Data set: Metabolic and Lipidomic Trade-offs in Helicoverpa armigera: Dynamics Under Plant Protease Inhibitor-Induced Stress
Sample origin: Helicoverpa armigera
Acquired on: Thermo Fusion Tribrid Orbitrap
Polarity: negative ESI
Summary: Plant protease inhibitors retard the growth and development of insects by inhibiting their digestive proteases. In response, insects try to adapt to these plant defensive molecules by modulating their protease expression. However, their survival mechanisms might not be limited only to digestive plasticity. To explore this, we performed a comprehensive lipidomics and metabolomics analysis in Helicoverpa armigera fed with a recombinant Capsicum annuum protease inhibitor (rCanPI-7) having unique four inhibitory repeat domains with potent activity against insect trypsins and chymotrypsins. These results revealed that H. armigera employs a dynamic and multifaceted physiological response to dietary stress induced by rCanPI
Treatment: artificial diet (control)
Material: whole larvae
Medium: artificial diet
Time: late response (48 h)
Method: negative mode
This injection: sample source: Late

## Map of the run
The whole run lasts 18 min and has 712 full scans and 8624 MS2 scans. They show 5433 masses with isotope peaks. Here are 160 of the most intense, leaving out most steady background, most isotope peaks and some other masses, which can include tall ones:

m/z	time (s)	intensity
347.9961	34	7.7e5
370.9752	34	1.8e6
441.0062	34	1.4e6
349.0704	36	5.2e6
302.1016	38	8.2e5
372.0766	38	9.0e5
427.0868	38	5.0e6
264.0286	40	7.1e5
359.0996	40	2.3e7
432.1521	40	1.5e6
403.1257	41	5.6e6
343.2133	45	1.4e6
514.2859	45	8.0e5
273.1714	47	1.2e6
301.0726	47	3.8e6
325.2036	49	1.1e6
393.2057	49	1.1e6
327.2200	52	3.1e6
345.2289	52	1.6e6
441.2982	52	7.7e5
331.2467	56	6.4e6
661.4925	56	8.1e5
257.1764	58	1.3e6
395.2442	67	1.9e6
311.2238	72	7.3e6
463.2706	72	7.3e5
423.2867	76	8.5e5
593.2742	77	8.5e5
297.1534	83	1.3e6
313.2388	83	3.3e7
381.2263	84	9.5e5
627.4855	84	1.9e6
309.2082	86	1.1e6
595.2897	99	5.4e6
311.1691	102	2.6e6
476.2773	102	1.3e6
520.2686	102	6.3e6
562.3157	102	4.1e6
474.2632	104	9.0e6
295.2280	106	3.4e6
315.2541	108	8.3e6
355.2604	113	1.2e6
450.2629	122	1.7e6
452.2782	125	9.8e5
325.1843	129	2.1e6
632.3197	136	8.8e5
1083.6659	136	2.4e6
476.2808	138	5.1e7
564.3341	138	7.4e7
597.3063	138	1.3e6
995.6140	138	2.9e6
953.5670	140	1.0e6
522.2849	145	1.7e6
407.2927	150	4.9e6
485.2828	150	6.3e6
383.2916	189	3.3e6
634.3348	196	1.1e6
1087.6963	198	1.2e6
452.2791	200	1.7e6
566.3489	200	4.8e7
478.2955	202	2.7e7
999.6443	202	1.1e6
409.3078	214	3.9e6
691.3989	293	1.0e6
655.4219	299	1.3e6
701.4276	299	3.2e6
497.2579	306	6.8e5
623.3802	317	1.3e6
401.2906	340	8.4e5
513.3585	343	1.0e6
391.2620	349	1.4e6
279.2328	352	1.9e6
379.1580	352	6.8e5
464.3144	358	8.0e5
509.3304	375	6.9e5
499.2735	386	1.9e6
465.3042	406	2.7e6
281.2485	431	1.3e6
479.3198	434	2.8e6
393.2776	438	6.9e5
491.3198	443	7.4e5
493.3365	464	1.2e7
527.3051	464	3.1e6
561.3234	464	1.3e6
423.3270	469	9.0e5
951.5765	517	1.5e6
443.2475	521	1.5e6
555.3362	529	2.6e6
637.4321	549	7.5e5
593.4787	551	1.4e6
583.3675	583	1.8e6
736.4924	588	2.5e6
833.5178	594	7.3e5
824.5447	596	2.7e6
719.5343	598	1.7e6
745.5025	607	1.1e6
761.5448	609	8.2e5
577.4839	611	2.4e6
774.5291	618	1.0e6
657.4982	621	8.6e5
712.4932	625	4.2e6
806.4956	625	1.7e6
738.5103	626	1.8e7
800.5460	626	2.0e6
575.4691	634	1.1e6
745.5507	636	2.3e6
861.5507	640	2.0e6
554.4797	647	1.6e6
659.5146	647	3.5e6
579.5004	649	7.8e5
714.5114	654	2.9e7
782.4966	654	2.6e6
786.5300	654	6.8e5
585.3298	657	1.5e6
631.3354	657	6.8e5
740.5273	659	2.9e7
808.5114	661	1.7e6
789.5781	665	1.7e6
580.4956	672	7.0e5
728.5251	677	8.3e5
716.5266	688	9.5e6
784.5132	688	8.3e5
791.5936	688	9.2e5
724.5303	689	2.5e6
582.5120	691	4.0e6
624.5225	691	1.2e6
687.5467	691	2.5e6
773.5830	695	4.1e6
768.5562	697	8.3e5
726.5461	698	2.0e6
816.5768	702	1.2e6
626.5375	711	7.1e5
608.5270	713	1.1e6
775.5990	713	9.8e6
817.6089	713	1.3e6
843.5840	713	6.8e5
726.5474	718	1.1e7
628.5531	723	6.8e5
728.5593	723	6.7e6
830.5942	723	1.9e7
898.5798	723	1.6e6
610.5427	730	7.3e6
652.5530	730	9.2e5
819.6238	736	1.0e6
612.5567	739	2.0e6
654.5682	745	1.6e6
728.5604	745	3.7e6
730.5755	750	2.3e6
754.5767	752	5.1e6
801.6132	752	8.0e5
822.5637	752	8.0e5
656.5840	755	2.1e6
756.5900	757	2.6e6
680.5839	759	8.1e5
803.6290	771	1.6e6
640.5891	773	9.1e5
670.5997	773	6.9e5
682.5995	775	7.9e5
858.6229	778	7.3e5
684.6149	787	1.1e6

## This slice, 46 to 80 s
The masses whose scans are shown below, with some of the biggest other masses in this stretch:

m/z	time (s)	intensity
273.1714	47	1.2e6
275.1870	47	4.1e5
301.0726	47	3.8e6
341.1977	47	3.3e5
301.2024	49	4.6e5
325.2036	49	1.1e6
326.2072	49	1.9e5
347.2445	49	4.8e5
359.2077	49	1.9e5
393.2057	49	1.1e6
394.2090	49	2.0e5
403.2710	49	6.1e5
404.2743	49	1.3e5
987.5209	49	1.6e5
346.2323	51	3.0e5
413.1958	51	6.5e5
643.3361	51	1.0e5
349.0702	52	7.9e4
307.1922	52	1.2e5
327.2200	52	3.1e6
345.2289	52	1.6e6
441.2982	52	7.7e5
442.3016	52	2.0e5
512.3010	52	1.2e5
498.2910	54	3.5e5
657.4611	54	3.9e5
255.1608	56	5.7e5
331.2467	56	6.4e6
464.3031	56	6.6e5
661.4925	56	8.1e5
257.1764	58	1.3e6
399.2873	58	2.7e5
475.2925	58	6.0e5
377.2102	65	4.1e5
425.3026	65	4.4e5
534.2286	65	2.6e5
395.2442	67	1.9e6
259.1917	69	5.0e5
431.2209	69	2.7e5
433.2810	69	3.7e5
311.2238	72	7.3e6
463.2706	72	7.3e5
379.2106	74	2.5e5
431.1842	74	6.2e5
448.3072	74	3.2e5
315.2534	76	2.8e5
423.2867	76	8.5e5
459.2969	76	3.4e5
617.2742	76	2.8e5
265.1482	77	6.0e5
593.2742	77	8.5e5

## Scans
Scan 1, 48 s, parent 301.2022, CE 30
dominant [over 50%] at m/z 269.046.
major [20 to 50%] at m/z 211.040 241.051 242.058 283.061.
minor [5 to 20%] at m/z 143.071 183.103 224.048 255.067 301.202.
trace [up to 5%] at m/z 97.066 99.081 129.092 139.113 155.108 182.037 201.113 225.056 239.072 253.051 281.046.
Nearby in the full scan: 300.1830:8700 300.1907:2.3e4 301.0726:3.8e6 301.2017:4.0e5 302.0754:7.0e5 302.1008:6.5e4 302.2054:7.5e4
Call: Composition C16H29O5-; not identified further. Another ion of the same compound would help confirm this. The spectrum may be mixed.

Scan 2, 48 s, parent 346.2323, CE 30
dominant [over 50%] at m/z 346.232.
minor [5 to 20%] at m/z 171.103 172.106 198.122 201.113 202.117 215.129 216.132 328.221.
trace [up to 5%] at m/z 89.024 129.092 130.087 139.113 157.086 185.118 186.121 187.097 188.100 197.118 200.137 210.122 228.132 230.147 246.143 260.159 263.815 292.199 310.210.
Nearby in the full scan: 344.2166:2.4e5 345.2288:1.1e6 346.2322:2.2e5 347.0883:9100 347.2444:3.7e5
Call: Composition C18H33O6-; not identified further. What was isolated is the M+1 isotope of that ion.

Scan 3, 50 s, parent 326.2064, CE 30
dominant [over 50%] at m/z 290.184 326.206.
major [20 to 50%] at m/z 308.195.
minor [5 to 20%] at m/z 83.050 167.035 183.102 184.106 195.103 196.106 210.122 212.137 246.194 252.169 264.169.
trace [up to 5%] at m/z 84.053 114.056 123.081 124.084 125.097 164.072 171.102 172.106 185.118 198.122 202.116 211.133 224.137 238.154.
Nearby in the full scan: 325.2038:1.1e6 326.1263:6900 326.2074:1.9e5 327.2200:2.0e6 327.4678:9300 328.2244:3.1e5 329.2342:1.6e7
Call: Composition C18H29O5-; not identified further. What was isolated is the M+1 isotope of that ion.

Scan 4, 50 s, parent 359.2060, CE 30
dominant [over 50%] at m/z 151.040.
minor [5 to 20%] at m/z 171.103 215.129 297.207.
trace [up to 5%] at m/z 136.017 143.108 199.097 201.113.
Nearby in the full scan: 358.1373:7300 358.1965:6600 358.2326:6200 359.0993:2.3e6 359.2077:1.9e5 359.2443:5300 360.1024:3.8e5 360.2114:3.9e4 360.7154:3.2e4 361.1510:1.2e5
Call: Ion formula probably C18H31O7-. Another ion of the same compound would help confirm this. (p = 0.63) The spectrum may be mixed.
Assigned peaks:
- m/z 297.207 C17H29O4- loss of CH2O3
- m/z 215.129 C11H19O4-
- m/z 171.103 C9H15O3-
- m/z 151.040 C8H7O3-

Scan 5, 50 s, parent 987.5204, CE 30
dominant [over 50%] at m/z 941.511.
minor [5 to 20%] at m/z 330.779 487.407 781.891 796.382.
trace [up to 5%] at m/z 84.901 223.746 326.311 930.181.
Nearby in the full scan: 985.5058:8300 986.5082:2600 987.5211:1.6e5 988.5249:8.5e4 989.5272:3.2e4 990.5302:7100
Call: Ion formula probably C49H79O20-. (p = 0.82).
Assigned peaks:
- m/z 941.511 C48H77O18- loss of CH2O2

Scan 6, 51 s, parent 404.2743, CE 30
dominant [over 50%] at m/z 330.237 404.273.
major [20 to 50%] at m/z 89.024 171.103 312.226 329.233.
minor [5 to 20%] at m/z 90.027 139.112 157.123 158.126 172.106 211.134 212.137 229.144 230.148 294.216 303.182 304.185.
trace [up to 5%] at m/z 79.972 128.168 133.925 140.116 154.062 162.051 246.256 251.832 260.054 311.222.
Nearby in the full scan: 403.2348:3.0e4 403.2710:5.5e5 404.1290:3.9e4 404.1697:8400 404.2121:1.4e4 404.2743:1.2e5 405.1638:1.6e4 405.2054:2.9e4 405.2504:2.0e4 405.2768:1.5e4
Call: Composition C21H39O7-; not identified further. What was isolated is the M+1 isotope of that ion.

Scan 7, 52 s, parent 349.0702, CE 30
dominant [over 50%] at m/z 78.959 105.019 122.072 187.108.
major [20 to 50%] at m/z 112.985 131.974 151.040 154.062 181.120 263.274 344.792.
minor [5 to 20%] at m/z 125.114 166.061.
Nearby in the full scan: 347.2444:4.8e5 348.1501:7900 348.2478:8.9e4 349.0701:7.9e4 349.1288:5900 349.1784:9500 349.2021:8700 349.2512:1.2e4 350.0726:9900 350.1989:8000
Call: Not annotated.

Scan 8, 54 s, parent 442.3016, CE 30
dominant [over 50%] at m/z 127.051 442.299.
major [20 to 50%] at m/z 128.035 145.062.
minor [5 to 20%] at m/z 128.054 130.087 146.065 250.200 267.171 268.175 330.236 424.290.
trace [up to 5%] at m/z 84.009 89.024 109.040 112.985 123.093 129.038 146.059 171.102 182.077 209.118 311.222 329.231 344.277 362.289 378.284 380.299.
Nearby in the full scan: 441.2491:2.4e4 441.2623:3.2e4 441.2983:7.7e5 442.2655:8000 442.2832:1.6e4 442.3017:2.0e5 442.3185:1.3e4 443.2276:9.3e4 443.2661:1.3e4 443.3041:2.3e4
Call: C23H41N2O6-; most likely C23H42N2O6 as [M-H]-. No structure assigned. (p = 0.93) Likely class: Carboxylic acids and derivatives. What was isolated is the M+1 isotope of that ion.

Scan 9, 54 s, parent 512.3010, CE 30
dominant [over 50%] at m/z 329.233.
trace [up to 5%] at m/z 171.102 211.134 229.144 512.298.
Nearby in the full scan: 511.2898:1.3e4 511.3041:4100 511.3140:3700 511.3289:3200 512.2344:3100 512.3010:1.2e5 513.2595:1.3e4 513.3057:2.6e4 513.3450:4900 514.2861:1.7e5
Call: Ranked ion formulas (unconfirmed): C23H47NO9P-, score 0.72; C30H42NO6-, score 0.23.

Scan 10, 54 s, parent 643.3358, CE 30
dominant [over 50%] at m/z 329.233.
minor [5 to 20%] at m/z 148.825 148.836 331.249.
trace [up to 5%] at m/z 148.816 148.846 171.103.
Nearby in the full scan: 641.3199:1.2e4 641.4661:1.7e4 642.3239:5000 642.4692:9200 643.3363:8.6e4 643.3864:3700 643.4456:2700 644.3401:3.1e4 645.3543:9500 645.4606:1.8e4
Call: Ranked ion formulas (unconfirmed): C32H51O13-, score 0.47.

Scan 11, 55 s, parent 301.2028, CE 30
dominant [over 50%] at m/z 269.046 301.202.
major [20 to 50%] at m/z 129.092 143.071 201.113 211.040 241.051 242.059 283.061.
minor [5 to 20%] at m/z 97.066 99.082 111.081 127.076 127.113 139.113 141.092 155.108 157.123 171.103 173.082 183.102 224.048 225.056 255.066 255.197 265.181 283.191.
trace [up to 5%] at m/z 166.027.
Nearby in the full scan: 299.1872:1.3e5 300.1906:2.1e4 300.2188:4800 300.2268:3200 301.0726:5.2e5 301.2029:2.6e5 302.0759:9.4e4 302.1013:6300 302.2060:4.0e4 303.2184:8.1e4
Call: Ion formula probably C16H29O5-. This scan alone may not settle the call. The spectrum may be mixed.

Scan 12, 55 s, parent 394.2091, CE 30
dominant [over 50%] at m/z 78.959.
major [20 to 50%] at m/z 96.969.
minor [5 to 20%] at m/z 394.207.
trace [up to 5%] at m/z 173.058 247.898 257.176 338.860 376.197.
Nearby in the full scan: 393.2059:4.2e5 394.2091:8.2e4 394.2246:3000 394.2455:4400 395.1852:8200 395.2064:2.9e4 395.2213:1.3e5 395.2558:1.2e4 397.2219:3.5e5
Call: C18H34O7P-; most likely C18H35O7P as [M-H]-. No structure assigned. What was isolated is the M+1 isotope of that ion. (p = 0.85)

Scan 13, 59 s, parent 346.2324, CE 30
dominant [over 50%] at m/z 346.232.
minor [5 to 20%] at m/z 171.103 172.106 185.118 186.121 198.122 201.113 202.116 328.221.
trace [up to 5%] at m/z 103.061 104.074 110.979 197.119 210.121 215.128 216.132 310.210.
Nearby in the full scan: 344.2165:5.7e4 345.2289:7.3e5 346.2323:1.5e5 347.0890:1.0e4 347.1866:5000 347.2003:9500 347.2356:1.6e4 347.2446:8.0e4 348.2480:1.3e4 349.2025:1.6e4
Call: Composition C18H33O6-; not identified further. What was isolated is the M+1 isotope of that ion.

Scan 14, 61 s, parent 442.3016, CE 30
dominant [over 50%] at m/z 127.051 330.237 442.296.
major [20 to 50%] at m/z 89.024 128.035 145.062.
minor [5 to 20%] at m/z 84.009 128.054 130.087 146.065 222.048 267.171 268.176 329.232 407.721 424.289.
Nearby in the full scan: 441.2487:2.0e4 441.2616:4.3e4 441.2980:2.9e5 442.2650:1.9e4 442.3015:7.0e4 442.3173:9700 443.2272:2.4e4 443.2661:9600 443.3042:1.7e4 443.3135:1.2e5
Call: C23H41N2O6-; most likely C23H42N2O6 as [M-H]-. No structure assigned. (p = 0.93) Likely class: Carboxylic acids and derivatives. What was isolated is the M+1 isotope of that ion.

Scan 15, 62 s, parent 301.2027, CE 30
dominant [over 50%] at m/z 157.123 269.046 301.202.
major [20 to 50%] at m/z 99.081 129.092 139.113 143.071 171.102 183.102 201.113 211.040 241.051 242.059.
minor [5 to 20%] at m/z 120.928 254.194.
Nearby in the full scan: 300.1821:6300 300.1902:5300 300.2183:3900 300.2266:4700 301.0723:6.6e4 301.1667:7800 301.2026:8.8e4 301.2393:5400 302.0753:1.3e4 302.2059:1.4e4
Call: Ion formula probably C16H29O5-.

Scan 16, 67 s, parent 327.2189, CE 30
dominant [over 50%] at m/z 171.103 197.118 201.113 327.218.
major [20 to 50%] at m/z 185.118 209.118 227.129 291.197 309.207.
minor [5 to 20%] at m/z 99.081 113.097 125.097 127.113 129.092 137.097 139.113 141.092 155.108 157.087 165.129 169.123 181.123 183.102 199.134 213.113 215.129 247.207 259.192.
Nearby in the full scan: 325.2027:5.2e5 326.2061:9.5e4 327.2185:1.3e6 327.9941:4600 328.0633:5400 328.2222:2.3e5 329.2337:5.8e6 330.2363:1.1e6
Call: Composition C18H31O5-; not identified further. (p = 1.00).
Assigned peaks:
- m/z 327.218 C18H31O5- (precursor)
- m/z 309.207 C18H29O4- loss of H2O
- m/z 291.197 C18H27O3- loss of 2 H2O
- m/z 259.192 C14H27O4- loss of C4H4O
- m/z 247.207 C17H27O- loss of CH4O4
- m/z 227.129 C12H19O4-
- m/z 215.129 C11H19O4-
- m/z 213.113 C11H17O4-
- m/z 209.118 C12H17O3-
- m/z 201.113 C10H17O4-
- m/z 199.134 C11H19O3-
- m/z 197.118 C11H17O3-
- m/z 185.118 C10H17O3-
- m/z 183.102 C10H15O3-
- m/z 181.123 C11H17O2-
- m/z 171.103 C9H15O3-
- m/z 169.123 C10H17O2-
- m/z 165.129 C11H17O-
- m/z 157.087 C8H13O3-
- m/z 155.108 C9H15O2-
- m/z 141.092 C8H13O2-
- m/z 139.113 C9H15O-
- m/z 137.097 C9H13O-
- m/z 129.092 C7H13O2-
- m/z 127.113 C8H15O-
- m/z 125.097 C8H13O-
- m/z 113.097 C7H13O-
- m/z 99.081 C6H11O-

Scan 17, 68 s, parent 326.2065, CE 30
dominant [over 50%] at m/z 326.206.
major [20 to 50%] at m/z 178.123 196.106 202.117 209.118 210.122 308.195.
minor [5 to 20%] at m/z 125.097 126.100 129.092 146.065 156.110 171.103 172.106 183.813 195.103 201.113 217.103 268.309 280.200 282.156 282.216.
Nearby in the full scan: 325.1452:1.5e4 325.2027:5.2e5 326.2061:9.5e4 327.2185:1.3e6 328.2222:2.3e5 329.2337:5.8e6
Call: Ion formula probably C18H29O5-. What was isolated is the M+1 isotope of that ion.

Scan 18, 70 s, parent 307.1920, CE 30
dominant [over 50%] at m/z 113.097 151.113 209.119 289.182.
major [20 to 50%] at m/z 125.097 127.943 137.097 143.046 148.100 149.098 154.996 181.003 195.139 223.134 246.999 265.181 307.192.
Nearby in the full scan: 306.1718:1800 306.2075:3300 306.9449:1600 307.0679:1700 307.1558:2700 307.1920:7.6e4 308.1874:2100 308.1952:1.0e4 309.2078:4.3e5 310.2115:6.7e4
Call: Composition C18H27O4-; not identified further. (p = 1.00).
Assigned peaks:
- m/z 307.192 C18H27O4- (precursor)
- m/z 289.182 C18H25O3- loss of H2O
- m/z 265.181 C16H25O3- loss of C2H2O
- m/z 223.134 C13H19O3- loss of C5H8O
- m/z 209.119 C12H17O3- loss of C6H10O
- m/z 195.139 C12H19O2-
- m/z 151.113 C10H15O-
- m/z 149.098 C10H13O-
- m/z 137.097 C9H13O-
- m/z 125.097 C8H13O-
- m/z 113.097 C7H13O-

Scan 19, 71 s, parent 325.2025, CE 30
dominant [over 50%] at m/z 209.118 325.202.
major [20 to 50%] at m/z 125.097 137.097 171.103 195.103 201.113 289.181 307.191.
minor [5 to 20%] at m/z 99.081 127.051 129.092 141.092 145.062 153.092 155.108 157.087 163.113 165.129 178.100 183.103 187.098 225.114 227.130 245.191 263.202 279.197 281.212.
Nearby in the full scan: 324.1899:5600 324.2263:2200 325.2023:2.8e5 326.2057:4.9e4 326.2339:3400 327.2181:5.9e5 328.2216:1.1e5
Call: Composition C18H29O5-; not identified further. (p = 1.00).
Assigned peaks:
- m/z 325.202 C18H29O5- (precursor)
- m/z 307.191 C18H27O4- loss of H2O
- m/z 289.181 C18H25O3- loss of 2 H2O
- m/z 281.212 C17H29O3- loss of CO2
- m/z 279.197 C17H27O3- loss of CH2O2
- m/z 263.202 C17H27O2- loss of CH2O3
- m/z 245.191 C17H25O- loss of CH4O4
- m/z 227.130 C12H19O4- loss of C6H10O
- m/z 225.114 C12H17O4-
- m/z 209.118 C12H17O3-
- m/z 201.113 C10H17O4-
- m/z 195.103 C11H15O3-
- m/z 187.098 C9H15O4-
- m/z 183.103 C10H15O3-
- m/z 171.103 C9H15O3-
- m/z 165.129 C11H17O-
- m/z 163.113 C11H15O-
- m/z 157.087 C8H13O3-
- m/z 155.108 C9H15O2-
- m/z 153.092 C9H13O2-
- m/z 141.092 C8H13O2-
- m/z 137.097 C9H13O-
- m/z 129.092 C7H13O2-
- m/z 125.097 C8H13O-
- m/z 99.081 C6H11O-

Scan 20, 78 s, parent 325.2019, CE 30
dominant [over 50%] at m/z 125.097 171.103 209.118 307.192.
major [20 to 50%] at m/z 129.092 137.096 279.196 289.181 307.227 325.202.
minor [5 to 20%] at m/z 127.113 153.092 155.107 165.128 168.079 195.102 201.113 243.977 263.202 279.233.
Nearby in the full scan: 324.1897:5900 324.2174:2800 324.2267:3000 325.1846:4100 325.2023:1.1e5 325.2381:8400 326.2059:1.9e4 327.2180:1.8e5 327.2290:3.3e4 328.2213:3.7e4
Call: Composition C18H29O5-; not identified further. (p = 1.00).
Assigned peaks:
- m/z 325.202 C18H29O5- (precursor)
- m/z 307.192 C18H27O4- loss of H2O
- m/z 289.181 C18H25O3- loss of 2 H2O
- m/z 279.196 C17H27O3- loss of CH2O2
- m/z 263.202 C17H27O2- loss of CH2O3
- m/z 209.118 C12H17O3-
- m/z 201.113 C10H17O4-
- m/z 195.102 C11H15O3-
- m/z 171.103 C9H15O3-
- m/z 168.079 C9H12O3-•
- m/z 165.128 C11H17O-
- m/z 155.107 C9H15O2-
- m/z 153.092 C9H13O2-
- m/z 137.096 C9H13O-
- m/z 129.092 C7H13O2-
- m/z 127.113 C8H15O-
- m/z 125.097 C8H13O-

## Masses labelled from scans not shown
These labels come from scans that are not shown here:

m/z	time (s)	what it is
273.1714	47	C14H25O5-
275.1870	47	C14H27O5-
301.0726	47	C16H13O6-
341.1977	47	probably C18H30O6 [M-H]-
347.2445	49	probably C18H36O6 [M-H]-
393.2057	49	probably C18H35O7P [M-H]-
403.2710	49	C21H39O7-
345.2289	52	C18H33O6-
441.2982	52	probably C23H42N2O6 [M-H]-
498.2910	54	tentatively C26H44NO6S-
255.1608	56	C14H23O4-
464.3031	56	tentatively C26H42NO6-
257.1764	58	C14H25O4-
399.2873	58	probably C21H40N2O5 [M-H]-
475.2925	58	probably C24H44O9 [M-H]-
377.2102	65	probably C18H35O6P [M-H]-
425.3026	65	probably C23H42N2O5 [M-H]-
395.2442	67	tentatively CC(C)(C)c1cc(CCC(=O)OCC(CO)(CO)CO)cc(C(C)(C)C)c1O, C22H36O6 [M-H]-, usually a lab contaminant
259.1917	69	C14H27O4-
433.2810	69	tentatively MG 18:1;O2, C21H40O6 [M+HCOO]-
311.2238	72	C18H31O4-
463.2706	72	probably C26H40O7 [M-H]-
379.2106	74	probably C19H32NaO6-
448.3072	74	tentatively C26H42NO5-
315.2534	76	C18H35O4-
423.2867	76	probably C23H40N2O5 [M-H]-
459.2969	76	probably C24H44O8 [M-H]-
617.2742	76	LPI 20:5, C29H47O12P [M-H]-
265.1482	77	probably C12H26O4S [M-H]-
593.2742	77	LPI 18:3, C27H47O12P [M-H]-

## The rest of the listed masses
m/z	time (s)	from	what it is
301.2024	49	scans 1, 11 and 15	probably C16H29O5- (the spectrum may be mixed)
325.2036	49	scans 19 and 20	C18H29O5-
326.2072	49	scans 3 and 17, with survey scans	probably an isotope peak of 325.2036
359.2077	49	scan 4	tentatively C18H31O7- (the spectrum may be mixed)
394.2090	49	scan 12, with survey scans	probably an isotope peak of 393.2057
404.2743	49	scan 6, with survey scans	probably an isotope peak of 403.2710
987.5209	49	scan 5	tentatively C49H79O20-
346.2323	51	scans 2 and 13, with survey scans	probably an isotope peak of 345.2289
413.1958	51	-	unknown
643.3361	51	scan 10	unknown
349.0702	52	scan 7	unknown
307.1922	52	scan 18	C18H27O4-
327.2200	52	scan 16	C18H31O5-
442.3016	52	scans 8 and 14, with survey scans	probably an isotope peak of 441.2982
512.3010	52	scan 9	unknown
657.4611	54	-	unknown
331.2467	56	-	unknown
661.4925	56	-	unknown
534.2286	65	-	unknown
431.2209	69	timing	probably [M+Cl]- of the molecule that gives 395.2442 (C22H36O6), usually a lab contaminant
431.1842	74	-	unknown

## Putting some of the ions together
- At 67 s, 2 masses probably come from one molecule, tentatively CC(C)(C)c1cc(CCC(=O)OCC(CO)(CO)CO)cc(C(C)(C)C)c1O (C22H36O6), usually a lab contaminant: 395.2442 [M-H]- and 431.2209 [M+Cl]-.